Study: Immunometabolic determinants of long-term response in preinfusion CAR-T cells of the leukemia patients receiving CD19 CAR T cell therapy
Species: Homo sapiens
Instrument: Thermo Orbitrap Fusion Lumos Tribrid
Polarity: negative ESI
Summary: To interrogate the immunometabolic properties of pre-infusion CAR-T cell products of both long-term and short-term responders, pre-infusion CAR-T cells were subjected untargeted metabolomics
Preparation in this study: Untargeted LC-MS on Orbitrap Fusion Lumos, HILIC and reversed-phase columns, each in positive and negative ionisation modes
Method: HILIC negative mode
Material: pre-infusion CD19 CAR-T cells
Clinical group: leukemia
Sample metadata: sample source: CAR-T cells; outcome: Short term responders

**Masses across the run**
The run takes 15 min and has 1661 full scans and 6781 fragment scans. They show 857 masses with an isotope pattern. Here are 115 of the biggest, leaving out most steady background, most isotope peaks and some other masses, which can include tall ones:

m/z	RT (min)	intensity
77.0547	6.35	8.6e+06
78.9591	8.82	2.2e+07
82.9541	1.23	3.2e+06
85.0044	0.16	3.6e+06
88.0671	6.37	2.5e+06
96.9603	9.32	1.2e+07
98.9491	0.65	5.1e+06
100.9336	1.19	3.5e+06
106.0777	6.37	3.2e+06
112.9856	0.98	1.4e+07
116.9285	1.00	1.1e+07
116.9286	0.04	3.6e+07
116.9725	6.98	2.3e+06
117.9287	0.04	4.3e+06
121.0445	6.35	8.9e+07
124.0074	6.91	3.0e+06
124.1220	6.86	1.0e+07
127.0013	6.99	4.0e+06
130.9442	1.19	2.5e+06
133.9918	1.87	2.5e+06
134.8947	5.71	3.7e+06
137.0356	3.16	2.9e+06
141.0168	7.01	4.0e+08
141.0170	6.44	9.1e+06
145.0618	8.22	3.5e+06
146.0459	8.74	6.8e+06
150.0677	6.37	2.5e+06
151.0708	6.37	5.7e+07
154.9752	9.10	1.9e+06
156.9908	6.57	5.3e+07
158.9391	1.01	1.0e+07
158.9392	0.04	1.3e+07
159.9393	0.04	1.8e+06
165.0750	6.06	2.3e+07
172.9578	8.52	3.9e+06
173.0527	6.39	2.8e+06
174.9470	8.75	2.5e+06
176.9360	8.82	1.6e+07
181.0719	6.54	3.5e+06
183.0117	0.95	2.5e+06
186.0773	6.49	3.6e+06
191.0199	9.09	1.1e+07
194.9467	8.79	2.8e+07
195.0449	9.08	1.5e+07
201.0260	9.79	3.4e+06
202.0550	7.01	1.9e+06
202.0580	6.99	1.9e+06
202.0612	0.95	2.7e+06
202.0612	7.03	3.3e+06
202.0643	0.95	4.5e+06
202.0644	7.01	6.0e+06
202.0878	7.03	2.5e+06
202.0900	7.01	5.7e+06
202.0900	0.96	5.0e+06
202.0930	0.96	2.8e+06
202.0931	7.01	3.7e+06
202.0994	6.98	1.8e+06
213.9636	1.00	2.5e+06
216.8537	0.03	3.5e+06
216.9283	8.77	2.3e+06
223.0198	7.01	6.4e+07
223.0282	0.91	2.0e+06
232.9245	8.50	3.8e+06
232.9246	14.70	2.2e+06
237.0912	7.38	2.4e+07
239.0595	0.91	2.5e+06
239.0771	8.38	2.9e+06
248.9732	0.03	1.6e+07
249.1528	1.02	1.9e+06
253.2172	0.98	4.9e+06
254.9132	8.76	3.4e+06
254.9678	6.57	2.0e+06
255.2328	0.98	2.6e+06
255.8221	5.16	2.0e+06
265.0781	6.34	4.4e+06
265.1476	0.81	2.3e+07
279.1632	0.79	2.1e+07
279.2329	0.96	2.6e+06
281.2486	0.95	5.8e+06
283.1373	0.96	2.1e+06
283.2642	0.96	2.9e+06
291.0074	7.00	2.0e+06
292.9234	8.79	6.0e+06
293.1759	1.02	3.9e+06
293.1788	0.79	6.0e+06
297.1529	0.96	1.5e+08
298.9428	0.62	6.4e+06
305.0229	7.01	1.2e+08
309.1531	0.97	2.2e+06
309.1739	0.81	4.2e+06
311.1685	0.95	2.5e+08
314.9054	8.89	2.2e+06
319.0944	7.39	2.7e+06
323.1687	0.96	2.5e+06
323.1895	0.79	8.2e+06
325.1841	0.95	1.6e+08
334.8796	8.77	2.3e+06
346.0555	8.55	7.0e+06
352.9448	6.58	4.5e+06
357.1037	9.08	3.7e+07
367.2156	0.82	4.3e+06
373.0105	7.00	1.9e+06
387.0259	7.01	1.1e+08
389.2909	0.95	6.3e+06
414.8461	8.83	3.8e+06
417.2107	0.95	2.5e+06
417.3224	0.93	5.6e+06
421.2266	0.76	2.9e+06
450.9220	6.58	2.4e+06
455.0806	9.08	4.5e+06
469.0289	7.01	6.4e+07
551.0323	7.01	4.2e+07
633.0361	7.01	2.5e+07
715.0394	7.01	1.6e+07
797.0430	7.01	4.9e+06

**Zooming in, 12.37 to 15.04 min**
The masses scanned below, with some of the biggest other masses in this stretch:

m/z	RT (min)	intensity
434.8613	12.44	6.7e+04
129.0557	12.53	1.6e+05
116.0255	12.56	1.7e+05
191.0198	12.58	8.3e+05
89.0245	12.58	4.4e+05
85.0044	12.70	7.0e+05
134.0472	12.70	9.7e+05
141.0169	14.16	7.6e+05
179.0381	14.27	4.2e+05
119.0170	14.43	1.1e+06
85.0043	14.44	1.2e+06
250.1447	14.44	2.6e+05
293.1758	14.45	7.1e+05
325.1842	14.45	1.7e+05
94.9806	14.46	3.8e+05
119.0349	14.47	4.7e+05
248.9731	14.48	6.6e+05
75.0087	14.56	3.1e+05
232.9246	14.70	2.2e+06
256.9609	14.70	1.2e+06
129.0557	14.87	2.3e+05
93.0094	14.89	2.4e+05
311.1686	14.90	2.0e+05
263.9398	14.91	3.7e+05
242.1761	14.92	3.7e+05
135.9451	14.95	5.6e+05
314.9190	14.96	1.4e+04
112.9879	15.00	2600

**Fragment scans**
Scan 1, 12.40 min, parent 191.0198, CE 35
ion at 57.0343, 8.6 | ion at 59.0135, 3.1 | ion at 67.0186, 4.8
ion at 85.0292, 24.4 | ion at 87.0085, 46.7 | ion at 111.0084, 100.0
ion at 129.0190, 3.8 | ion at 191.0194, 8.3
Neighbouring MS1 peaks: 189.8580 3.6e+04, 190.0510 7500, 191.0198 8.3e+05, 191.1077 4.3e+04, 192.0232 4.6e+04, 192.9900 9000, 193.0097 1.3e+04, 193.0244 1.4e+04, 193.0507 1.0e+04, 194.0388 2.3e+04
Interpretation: Citric acid, C6H8O7, [M-H]-, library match (level 2). SMILES O=C(O)CC(O)(CC(=O)O)C(=O)O. Belongs to Organic acids and derivatives / Carboxylic acids and derivatives.
Peak formulas, by exact mass:
  57.0343 C3H5O-
  59.0135 C2H3O2- acetate or sugar cross-ring ion
  67.0186 C4H3O-
  85.0292 C4H5O2-
  87.0085 C3H3O3-
  111.0084 C5H3O3- (CH4O4 lost)
  129.0190 C5H5O4- (CH2O3 lost)
  191.0194 C6H7O7- (precursor)

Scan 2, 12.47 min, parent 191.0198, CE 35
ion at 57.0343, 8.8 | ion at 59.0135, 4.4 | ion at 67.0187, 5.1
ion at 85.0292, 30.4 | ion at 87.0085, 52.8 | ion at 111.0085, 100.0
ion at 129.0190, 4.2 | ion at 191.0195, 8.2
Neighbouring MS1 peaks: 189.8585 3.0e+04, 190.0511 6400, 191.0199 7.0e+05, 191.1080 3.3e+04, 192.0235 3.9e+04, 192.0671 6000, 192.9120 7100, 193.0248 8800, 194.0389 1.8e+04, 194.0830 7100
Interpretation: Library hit: Citric acid; C6H8O7; [M-H]-; OC(=O)CC(O)(CC(=O)O)C(=O)O. No standard was run, so an isomer is possible. Class: Carboxylic acids and derivatives.
Peak formulas, by exact mass:
  57.0343 C3H5O-
  59.0135 C2H3O2- acetate or sugar cross-ring ion
  67.0187 C4H3O-
  85.0292 C4H5O2-
  87.0085 C3H3O3-
  111.0085 C5H3O3- (CH4O4 lost)
  129.0190 C5H5O4- (CH2O3 lost)
  191.0195 C6H7O7- (precursor)

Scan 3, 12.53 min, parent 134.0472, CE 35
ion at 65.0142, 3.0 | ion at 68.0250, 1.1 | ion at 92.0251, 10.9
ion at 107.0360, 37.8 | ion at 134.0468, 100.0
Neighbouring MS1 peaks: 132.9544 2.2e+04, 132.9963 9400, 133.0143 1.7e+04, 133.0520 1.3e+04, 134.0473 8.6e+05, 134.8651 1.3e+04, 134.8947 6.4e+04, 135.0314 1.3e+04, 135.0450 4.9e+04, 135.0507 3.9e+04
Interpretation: Adenine, Nc1nc[nH]c2ncnc1-2; C5H5N5, [M-H]-. No standard was run.
Chance of each structure for C5H5N5 [M-H]-:
  Adenine, Nc1nc[nH]c2ncnc1-2: 0.95
  not listed: 0.05
Peak formulas, by exact mass:
  65.0142 C3HN2- (C2H3N3 lost)
  92.0251 C4H2N3- (CH2N2 lost)
  107.0360 C4H3N4- (HCN lost)
  134.0468 C5H4N5- (precursor)

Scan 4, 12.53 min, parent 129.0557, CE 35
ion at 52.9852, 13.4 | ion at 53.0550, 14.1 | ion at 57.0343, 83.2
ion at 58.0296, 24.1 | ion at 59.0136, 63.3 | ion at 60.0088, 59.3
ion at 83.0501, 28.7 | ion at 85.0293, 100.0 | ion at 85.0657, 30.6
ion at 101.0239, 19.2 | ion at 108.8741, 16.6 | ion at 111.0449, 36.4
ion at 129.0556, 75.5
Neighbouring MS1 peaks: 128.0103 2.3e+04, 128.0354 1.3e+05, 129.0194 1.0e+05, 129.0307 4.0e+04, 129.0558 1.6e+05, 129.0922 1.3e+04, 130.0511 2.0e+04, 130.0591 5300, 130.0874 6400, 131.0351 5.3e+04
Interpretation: The ion is C6H9O3-.
Peak formulas, by exact mass:
  57.0343 C3H5O- (C3H4O2 lost)
  59.0136 C2H3O2- (C4H6O lost)
  83.0501 C5H7O- (CH2O2 lost)
  85.0293 C4H5O2- (C2H4O lost)
  85.0657 C5H9O- (CO2 lost)
  101.0239 C4H5O3- (C2H4 lost)
  111.0449 C6H7O2- (H2O lost)
  129.0556 C6H9O3- (precursor)

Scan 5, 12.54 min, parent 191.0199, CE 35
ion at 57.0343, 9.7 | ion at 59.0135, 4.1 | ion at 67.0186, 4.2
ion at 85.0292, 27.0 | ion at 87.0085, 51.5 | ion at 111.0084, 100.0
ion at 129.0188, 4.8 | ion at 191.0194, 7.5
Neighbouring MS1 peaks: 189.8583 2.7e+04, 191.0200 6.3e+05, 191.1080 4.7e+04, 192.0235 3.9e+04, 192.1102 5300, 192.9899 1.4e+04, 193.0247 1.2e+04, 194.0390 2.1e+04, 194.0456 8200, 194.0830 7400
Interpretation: Citric acid, C6H8O7, [M-H]-, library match (level 2). SMILES O=C(O)CC(O)(CC(=O)O)C(=O)O. Compound class: Organic acids and derivatives > Carboxylic acids and derivatives.
Peak formulas, by exact mass:
  57.0343 C3H5O-
  59.0135 C2H3O2- acetate or sugar cross-ring ion
  67.0186 C4H3O-
  85.0292 C4H5O2-
  87.0085 C3H3O3-
  111.0084 C5H3O3- (CH4O4 lost)
  129.0188 C5H5O4- (CH2O3 lost)
  191.0194 C6H7O7- (precursor)

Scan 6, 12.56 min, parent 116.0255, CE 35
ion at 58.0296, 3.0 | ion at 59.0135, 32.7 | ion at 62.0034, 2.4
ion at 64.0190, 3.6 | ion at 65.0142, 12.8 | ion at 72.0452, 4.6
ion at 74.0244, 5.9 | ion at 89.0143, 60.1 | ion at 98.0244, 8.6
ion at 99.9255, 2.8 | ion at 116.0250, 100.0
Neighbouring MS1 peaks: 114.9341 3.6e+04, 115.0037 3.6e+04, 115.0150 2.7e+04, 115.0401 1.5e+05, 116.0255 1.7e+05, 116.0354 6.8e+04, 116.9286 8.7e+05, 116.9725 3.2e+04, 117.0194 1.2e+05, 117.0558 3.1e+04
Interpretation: C6H2N3-; most likely C6H3N3 as [M-H]-. No structure assigned.
Chance of each structure for C6H3N3 [M-H]-:
  prop-2-ene-1,1,3-tricarbonitrile, N#CC=CC(C#N)C#N: 0.18
  1H-pyrrole-3,4-dicarbonitrile, N#Cc1c[nH]cc1C#N: 0.11
  1H-pyrrole-2,4-dicarbonitrile, N#Cc1c[nH]c(C#N)c1: 0.03
  not listed: 0.68

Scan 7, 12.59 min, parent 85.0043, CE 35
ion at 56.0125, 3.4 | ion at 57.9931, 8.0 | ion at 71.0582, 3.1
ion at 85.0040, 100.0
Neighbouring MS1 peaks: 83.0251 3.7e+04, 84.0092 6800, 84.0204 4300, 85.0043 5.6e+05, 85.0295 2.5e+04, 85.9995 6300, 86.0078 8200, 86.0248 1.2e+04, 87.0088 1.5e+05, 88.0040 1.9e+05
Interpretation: C2HN2O2-; most likely C2H2N2O2 as [M-H]-. No structure assigned.
Chance of each structure for C2H2N2O2 [M-H]-:
  1-cyano-N-hydroxyformamide, N#CC(=O)NO: 0.14
  cyanocarbamic acid, N#CNC(=O)O (in silico): 0.10
  Furoxan, [O-][n+]1ccno1: 0.05
  not listed: 0.71
Peak formulas, by exact mass:
  57.9931 CNO2- (HCN lost)
  85.0040 C2HN2O2- (precursor)

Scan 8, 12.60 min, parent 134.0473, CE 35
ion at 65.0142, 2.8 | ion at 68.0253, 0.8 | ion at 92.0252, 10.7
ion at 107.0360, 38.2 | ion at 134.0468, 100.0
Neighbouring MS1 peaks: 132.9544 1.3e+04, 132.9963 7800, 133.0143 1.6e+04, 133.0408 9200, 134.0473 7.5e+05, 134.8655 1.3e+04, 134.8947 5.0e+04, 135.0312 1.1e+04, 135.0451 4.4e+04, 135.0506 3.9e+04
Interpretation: Adenine, Nc1nc[nH]c2ncnc1-2; C5H5N5, [M-H]-. No standard was run.
Chance of each structure for C5H5N5 [M-H]-:
  Adenine, Nc1nc[nH]c2ncnc1-2: 0.95
  not listed: 0.05
Peak formulas, by exact mass:
  65.0142 C3HN2- (C2H3N3 lost)
  92.0252 C4H2N3- (CH2N2 lost)
  107.0360 C4H3N4- (HCN lost)
  134.0468 C5H4N5- (precursor)

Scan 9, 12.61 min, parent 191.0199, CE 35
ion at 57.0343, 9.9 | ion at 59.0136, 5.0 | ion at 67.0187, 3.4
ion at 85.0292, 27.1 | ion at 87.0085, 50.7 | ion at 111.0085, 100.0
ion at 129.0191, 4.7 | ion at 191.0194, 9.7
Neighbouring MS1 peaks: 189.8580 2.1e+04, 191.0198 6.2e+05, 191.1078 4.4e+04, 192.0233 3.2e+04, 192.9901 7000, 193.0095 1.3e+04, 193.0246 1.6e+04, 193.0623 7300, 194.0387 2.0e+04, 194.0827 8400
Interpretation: Level 2: Citric acid | C6H8O7 | [M-H]- | O=C(O)CC(O)(CC(=O)O)C(=O)O. Compound class: Carboxylic acids and derivatives.
Peak formulas, by exact mass:
  57.0343 C3H5O-
  59.0136 C2H3O2- acetate or sugar cross-ring ion
  67.0187 C4H3O-
  85.0292 C4H5O2-
  87.0085 C3H3O3-
  111.0085 C5H3O3- (CH4O4 lost)
  129.0191 C5H5O4- (CH2O3 lost)
  191.0194 C6H7O7- (precursor)

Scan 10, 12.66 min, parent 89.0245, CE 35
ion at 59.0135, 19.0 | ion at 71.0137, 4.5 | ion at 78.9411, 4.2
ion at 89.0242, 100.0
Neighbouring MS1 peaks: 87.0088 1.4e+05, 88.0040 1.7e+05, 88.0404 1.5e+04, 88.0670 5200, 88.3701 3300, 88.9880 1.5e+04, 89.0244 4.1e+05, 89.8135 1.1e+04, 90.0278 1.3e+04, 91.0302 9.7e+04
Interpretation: C3H5O3-; most likely C3H6O3 as [M-H]-. No structure assigned.
Chance of each structure for C3H6O3 [M-H]-:
  Dihydroxyacetone, O=C(CO)CO: 0.37
  cyclopropane-1,1,2-triol, OC1CC1(O)O: 0.11
  3-(hydroxymethyl)oxiran-2-ol, OCC1OC1O: 0.10
  Methoxyacetic acid, COCC(=O)O: 0.08
  not listed: 0.34
Peak formulas, by exact mass:
  59.0135 C2H3O2- (CH2O lost)
  71.0137 C3H3O2- (H2O lost)
  89.0242 C3H5O3- (precursor)

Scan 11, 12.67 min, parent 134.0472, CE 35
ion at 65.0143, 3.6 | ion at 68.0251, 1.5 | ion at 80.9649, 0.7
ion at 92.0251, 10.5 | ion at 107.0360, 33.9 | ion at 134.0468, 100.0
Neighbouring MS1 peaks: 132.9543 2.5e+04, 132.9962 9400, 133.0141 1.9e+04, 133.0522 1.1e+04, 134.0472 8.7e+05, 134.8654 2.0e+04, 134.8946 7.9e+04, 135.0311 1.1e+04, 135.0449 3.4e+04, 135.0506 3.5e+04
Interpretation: Level 2: Adenine | C5H5N5 | [M-H]- | c1nc(N)c2nc[nH]c2n1. Belongs to Organoheterocyclic compounds > Imidazopyrimidines.
Peak formulas, by exact mass:
  65.0143 C3HN2- (C2H3N3 lost)
  92.0251 C4H2N3- (CH2N2 lost)
  107.0360 C4H3N4- (HCN lost)
  134.0468 C5H4N5- (precursor)

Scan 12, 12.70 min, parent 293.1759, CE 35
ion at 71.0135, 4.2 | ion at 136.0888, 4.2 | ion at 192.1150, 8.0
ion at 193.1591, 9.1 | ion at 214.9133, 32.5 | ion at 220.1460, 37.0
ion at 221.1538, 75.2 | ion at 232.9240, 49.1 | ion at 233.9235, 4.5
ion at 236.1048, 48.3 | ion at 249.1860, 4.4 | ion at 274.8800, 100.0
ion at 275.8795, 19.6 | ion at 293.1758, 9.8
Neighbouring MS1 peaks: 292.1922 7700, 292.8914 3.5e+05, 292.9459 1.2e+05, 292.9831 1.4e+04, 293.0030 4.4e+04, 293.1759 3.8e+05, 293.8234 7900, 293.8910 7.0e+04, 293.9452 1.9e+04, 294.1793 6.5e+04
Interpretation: C17H25O4-; most likely C17H26O4 as [M-H]-. No structure assigned. Much of the strong signal is not assigned to this ion. The spectrum may be mixed.

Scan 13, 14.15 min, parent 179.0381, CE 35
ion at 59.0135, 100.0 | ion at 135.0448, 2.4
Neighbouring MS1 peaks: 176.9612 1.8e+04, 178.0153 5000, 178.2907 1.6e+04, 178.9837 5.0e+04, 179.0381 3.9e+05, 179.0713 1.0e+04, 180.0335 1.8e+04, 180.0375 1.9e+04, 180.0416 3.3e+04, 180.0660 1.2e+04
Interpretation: Tentative composition C6H11O4S-.
Peak formulas, by exact mass:
  59.0135 C2H3O2-

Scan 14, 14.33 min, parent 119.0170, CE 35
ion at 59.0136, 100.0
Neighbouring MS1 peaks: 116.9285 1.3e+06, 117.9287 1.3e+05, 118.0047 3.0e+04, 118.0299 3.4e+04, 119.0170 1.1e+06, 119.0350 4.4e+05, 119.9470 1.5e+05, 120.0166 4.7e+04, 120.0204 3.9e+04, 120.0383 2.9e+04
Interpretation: C4H7O2S-; most likely C4H8O2S as [M-H]-. No structure assigned.
Chance of each structure for C4H8O2S [M-H]-:
  3-(Methylthio)propionic acid, CSCCC(=O)O: 0.16
  2-sulfanylethyl acetate, CC(=O)OCCS: 0.03
  not listed: 0.81
Peak formulas, by exact mass:
  59.0136 C2H3O2- (C2H4S lost)

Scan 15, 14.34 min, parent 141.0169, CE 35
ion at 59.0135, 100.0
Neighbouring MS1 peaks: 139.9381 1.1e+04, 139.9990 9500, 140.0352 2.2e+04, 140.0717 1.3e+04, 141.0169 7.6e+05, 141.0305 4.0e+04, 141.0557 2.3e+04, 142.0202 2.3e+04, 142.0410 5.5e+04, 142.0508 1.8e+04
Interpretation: C4H6NaO4-; most likely C4H8O4 as [M+Na-2H]-. No structure assigned. Another ion of the same compound would help confirm this.
Peak formulas, by exact mass:
  59.0135 C2H3O2- (C2H3NaO2 lost)

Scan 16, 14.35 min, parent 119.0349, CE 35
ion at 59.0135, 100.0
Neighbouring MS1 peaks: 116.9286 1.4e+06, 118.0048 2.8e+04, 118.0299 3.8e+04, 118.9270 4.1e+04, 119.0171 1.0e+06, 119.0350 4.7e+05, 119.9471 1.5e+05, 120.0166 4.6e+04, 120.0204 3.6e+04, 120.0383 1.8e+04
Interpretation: The ion is C4H7O4-. The spectrum may be mixed.
Peak formulas, by exact mass:
  59.0135 C2H3O2- (C2H4O2 lost)

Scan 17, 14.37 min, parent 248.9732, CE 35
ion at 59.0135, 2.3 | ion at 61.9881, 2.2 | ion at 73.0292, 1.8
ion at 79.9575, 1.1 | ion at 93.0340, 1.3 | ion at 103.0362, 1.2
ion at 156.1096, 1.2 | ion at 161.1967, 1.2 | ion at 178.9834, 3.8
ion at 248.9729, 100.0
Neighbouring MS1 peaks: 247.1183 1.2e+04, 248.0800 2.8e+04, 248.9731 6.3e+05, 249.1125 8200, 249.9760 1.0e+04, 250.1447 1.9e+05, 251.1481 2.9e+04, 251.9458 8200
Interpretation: Likely inorganic or metal-containing ion. This scan alone may not settle the call.

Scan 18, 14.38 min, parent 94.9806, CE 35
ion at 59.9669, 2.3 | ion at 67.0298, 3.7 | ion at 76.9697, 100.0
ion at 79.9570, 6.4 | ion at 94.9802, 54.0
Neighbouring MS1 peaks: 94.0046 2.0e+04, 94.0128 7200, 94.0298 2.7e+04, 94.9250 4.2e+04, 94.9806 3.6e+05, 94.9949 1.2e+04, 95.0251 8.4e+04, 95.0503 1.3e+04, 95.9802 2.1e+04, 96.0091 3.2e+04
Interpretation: Likely inorganic or metal-containing ion.

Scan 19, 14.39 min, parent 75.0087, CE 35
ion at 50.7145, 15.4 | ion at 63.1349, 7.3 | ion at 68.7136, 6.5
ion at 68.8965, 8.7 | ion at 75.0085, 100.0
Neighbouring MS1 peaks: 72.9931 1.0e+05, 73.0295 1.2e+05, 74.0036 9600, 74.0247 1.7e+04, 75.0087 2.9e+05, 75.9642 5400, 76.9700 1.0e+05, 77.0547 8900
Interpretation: The ion is C2H3O3-. This scan alone may not settle the call.

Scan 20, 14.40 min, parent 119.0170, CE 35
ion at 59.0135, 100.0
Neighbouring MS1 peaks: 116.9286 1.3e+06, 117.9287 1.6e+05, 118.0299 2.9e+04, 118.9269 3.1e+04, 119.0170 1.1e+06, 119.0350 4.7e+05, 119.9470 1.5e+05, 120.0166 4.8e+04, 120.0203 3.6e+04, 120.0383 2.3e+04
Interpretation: C4H7O2S-; most likely C4H8O2S as [M-H]-. No structure assigned.
Chance of each structure for C4H8O2S [M-H]-:
  3-(Methylthio)propionic acid, CSCCC(=O)O: 0.16
  2-sulfanylethyl acetate, CC(=O)OCCS: 0.03
  not listed: 0.81
Peak formulas, by exact mass:
  59.0135 C2H3O2- (C2H4S lost)

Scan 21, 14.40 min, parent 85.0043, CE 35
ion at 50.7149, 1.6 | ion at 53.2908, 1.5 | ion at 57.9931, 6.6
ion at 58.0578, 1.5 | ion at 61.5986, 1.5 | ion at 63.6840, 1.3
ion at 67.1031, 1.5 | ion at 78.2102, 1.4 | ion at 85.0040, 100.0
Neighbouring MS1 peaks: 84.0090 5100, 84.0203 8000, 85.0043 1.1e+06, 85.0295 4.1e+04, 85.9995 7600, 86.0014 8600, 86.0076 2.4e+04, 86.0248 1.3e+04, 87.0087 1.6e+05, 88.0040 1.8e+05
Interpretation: The ion is C2HN2O2-. This scan alone may not settle the call.

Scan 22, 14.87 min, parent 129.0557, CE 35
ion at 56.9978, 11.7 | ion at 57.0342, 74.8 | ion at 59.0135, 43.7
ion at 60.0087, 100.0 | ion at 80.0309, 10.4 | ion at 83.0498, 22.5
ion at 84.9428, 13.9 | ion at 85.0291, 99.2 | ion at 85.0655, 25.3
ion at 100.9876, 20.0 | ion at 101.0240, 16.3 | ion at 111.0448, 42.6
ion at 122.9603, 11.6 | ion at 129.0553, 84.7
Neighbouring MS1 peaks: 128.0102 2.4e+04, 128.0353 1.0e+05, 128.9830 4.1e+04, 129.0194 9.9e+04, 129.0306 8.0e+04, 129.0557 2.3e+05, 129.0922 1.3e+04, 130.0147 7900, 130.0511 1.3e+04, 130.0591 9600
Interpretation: The ion is C6H9O3-. The spectrum may be mixed.
Peak formulas, by exact mass:
  56.9978 C2HO2- (C4H8O lost)
  57.0342 C3H5O- (C3H4O2 lost)
  59.0135 C2H3O2- (C4H6O lost)
  83.0498 C5H7O- (CH2O2 lost)
  85.0291 C4H5O2- (C2H4O lost)
  85.0655 C5H9O- (CO2 lost)
  101.0240 C4H5O3- (C2H4 lost)
  111.0448 C6H7O2- (H2O lost)
  129.0553 C6H9O3- (precursor)

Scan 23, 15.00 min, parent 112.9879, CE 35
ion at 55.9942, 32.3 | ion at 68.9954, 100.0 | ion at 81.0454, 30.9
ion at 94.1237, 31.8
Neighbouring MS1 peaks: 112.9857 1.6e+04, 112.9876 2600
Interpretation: C4HO4-; most likely C4H2O4 as [M-H]-. No structure assigned.

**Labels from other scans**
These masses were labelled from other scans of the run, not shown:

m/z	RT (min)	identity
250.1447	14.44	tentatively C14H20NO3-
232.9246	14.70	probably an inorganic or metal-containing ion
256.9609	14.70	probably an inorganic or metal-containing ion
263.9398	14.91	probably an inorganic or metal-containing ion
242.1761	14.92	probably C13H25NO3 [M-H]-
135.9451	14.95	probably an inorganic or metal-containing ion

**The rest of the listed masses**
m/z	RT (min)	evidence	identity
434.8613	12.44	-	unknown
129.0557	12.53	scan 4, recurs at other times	C6H9O3- (perhaps background, or a peak's tail)
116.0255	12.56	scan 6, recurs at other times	probably C6H3N3 [M-H]- (perhaps background, or a peak's tail)
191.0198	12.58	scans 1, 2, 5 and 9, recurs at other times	putatively Citric acid, C6H8O7 [M-H]- (perhaps background, or a peak's tail)
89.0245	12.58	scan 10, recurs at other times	probably C3H6O3 [M-H]- (perhaps background, or a peak's tail)
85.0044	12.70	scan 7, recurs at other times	probably C2H2N2O2 [M-H]- (perhaps background, or a peak's tail)
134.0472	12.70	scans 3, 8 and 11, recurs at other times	Adenine, C5H5N5 [M-H]- (perhaps background, or a peak's tail)
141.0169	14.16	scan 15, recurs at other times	probably C4H8O4 [M+Na-2H]- (perhaps background, or a peak's tail)
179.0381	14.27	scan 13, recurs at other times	tentatively C6H11O4S- (perhaps background, or a peak's tail)
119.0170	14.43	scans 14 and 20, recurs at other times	probably C4H8O2S [M-H]- (perhaps background, or a peak's tail)
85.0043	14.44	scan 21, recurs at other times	probably C2HN2O2- (perhaps background, or a peak's tail)
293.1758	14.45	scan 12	probably C17H26O4 [M-H]- (the spectrum may be mixed)
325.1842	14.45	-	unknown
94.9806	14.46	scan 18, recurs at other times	probably an inorganic or metal-containing ion (perhaps background, or a peak's tail)
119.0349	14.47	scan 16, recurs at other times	C4H7O4- (the spectrum may be mixed) (perhaps background, or a peak's tail)
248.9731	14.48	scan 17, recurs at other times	probably an inorganic or metal-containing ion (perhaps background, or a peak's tail)
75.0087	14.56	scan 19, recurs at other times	probably C2H3O3- (perhaps background, or a peak's tail)
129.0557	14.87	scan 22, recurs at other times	C6H9O3- (the spectrum may be mixed) (perhaps background, or a peak's tail)
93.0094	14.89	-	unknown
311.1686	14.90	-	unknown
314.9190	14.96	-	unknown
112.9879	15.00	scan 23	probably C4H2O4 [M-H]-